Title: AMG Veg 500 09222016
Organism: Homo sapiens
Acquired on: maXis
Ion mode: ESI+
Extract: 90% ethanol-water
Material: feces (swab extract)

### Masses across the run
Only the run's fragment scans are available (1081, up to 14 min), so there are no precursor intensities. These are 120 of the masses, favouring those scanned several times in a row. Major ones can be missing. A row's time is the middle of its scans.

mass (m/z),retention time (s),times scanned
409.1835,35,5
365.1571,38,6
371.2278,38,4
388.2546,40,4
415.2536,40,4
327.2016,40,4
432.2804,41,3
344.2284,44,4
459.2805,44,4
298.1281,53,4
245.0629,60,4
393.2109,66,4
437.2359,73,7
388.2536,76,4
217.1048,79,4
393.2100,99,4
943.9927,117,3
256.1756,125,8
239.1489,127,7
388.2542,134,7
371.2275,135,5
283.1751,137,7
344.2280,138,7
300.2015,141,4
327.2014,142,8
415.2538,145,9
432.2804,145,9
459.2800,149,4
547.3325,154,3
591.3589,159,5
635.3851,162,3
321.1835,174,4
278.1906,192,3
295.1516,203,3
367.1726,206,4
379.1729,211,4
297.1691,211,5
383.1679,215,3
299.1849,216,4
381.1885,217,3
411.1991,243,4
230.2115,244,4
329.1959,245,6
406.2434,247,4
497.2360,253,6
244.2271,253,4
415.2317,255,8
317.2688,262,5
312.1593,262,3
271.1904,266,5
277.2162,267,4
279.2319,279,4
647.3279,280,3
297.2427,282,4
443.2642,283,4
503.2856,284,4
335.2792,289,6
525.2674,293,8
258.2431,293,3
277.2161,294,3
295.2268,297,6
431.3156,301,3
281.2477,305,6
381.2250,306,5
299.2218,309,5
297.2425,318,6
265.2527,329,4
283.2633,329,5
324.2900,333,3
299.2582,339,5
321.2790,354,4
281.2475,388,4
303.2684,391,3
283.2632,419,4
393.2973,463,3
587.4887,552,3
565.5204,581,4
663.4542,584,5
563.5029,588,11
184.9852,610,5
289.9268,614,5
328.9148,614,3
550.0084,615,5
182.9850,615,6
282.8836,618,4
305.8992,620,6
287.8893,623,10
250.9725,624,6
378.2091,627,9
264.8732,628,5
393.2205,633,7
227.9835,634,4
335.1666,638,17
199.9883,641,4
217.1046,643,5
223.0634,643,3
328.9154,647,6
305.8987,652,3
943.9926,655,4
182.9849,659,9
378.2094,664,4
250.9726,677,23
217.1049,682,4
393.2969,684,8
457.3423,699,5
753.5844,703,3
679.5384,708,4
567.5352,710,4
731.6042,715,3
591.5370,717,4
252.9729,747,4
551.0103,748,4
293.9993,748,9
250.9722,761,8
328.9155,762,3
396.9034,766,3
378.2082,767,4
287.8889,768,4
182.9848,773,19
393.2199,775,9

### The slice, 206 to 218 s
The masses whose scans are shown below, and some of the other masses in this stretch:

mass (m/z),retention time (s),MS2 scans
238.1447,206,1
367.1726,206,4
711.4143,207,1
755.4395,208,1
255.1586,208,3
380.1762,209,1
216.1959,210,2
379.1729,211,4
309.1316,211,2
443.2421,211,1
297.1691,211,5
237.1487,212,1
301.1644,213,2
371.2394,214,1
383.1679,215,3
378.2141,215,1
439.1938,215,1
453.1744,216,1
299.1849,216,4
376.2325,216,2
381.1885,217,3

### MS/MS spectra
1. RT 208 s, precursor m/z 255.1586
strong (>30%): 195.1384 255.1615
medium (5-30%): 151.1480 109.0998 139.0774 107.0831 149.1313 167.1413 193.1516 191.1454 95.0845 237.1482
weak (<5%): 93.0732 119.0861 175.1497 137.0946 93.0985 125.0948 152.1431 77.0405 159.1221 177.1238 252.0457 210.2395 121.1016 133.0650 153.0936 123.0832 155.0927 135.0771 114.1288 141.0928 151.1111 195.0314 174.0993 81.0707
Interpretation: Precursor loses C6H10O4 to 109.0998. Ion formula probably C14H23O4+. A better scan would help confirm this.

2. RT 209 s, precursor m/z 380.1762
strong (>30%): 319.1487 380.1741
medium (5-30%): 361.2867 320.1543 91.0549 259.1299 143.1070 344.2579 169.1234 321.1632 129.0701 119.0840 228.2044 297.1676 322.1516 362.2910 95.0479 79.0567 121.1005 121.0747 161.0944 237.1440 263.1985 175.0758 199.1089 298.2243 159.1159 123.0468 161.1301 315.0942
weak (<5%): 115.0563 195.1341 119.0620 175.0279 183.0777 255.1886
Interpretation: The ion is C18H28NaO7+. The selected precursor is its M+1 isotope peak.

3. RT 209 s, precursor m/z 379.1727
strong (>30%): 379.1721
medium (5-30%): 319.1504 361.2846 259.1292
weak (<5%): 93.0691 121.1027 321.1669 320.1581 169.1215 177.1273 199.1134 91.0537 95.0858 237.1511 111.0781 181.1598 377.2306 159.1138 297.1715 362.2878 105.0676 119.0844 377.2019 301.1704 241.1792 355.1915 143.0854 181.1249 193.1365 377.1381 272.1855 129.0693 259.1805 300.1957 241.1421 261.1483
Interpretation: Precursor loses C2H4O2 to 319.1504. Fragment formulas: 319.1504 C16H24NaO5+, 259.1292 C14H20NaO3+, 93.0691 C7H9+. Ion formula probably C18H28NaO7+.

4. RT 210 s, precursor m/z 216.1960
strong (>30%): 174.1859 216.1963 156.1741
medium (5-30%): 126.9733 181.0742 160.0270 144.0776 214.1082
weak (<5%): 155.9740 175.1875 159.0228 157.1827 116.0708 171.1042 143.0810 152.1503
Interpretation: Precursor loses C2H2O to 174.1859, C2H4O2 to 156.1741. The ion is C12H26NO2+. A better scan would help confirm this.

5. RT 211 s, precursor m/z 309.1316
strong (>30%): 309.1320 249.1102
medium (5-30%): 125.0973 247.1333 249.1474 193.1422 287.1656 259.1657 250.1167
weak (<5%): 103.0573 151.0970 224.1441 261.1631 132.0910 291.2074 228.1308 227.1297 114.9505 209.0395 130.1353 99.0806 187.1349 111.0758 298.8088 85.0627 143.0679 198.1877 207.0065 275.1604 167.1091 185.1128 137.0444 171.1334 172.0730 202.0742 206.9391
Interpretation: Precursor loses C2H4O2 to 249.1102. Low-mass fragments fit 151.0970 C7H11N4+. No confident formula. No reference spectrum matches.

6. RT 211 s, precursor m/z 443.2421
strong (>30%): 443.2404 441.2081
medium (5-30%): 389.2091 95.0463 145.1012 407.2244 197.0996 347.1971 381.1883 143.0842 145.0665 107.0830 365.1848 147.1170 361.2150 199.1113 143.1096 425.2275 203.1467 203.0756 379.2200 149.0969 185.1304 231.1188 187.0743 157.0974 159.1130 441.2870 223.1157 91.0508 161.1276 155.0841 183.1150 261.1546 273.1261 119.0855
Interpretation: Precursor loses 3 H2O to 389.2091. Low-mass fragments fit 161.1276 C7H17N2O2+, 119.0855 C9H11+. No confident formula. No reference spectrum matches.

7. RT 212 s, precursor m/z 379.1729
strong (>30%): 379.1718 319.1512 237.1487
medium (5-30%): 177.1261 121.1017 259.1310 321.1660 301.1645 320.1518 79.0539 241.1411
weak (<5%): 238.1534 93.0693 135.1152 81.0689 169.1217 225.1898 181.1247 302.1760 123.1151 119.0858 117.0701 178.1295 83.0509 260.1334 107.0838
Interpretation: Ion C18H28NaO7+, likely [M+Na]+ of C18H28O7; structure open. Likely class: Carboxylic acids and derivatives.

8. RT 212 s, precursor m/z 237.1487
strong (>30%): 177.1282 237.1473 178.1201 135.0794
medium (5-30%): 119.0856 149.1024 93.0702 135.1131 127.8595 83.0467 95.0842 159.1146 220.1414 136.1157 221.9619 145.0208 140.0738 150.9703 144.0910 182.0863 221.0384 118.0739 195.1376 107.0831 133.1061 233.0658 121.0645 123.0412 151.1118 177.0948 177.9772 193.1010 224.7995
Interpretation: Precursor loses C2H2O to 195.1376. The ion is C14H21O3+. A better scan would help confirm this. Some main peaks are unassigned, so the spectrum may be mixed.

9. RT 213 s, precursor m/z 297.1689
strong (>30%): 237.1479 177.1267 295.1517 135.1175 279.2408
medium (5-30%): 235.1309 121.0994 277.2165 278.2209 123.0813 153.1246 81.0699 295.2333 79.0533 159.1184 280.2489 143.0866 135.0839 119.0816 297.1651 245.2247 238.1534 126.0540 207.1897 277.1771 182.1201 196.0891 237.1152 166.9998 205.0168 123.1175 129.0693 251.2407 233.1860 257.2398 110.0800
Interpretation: Precursor loses C2H4O2 to 237.1479. Ion formula probably C16H25O5+. A better scan would help confirm this.

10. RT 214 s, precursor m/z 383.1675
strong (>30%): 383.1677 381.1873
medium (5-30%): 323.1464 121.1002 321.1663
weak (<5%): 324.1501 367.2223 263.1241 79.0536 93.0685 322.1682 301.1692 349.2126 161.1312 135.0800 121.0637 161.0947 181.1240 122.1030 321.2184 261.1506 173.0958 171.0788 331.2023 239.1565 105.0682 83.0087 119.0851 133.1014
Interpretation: Ion C17H28NaO8+, likely [M+Na]+ of C17H28O8; structure open.

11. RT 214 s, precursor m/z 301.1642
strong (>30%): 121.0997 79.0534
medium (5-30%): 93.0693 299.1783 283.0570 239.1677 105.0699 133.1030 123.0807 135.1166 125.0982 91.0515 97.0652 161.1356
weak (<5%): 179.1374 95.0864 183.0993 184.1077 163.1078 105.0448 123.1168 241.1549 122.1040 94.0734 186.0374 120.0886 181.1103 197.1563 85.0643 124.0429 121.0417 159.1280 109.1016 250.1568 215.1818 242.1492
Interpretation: Precursor loses C6H12O6 to 121.0997. Ion formula probably C15H25O6+. A better scan would help confirm this.

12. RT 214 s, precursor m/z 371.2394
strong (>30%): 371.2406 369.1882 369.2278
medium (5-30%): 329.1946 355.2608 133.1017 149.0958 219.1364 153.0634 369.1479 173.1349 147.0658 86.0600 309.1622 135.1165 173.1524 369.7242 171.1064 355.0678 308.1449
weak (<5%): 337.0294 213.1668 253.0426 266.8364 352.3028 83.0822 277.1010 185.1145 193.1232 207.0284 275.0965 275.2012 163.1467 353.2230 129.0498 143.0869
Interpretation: Low-mass fragments fit 149.0958 C10H13O+, 147.0658 C7H7N4+, 135.1165 C10H15+, 86.0600 C4H8NO+. No confident formula. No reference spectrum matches.

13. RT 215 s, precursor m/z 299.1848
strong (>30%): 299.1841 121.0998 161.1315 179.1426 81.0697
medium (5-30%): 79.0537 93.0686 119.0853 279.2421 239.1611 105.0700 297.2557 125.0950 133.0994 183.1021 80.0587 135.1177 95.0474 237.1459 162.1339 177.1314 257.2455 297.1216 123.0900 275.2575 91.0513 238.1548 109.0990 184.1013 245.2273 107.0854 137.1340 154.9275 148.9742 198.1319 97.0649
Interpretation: Fragments: 179.1426 C12H19O+, 161.1315 C12H17+, 121.0998 C9H13+. Ion formula probably C16H27O5+.

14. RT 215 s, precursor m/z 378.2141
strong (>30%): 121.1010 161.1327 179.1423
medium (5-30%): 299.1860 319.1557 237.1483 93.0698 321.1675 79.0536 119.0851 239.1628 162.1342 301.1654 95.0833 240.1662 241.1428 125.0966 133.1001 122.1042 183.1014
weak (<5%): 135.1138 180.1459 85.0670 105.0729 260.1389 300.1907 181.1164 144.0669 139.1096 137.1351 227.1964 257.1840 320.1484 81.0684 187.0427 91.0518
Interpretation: Low-mass fragments fit 121.1010 C9H13+, 119.0851 C9H11+, 93.0698 C7H9+, 79.0536 C6H7+. No confident formula. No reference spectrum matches.

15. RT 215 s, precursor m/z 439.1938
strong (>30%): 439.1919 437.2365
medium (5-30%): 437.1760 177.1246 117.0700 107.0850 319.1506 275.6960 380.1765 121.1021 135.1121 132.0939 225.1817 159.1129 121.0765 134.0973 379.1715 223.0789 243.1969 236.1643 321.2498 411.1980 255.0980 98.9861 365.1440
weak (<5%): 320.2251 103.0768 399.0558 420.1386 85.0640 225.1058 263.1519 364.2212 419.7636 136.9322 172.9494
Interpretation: Ion formula probably C20H32NaO9+. A better scan would help confirm this.

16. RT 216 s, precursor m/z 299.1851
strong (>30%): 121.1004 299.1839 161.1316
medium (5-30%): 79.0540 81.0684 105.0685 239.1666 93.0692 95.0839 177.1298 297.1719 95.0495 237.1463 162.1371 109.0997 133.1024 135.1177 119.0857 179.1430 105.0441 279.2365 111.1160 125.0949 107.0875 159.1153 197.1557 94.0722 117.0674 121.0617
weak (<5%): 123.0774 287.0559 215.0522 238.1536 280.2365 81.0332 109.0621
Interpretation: Assigned ions: 161.1316 C12H17+, 121.1004 C9H13+, 79.0540 C6H7+. The ion is C16H27O5+.

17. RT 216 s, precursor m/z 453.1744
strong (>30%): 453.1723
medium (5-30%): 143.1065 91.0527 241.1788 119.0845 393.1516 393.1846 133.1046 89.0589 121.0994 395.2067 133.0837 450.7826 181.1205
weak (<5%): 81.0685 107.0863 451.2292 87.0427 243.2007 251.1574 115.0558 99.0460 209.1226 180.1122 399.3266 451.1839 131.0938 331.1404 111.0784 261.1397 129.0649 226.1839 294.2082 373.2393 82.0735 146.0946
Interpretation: Precursor loses C2H4O2 to 393.1516. Low-mass fragments fit 143.1065 C8H15O2+, 129.0649 C5H9N2O2+, 89.0589 C4H9O2+. No confident formula. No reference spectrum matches.

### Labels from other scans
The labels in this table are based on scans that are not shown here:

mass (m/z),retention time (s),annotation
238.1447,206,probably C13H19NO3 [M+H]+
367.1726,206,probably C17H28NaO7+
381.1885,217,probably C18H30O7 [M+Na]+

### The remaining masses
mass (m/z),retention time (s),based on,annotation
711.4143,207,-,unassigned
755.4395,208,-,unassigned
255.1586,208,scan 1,tentatively C14H23O4+
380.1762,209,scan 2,perhaps an isotope peak of C18H28NaO7+
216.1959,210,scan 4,probably C12H26NO2+
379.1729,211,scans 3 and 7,probably C18H28O7 [M+Na]+
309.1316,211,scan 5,unassigned
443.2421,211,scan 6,unassigned
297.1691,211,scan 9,tentatively C16H25O5+
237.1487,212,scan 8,probably C14H21O3+ (the spectrum may be mixed)
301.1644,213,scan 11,tentatively C15H25O6+
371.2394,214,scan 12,unassigned
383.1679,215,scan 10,probably C17H28O8 [M+Na]+
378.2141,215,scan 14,unassigned
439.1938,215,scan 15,tentatively C20H32NaO9+
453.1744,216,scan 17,unassigned
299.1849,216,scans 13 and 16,tentatively C16H27O5+
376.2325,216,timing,probably [M+NH4]+ of the molecule that gives 381.1885 (C18H30O7)

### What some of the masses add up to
- At 217 s, 2 masses probably come from one molecule, C18H30O7: 381.1885 [M+Na]+ and 376.2325 [M+NH4]+.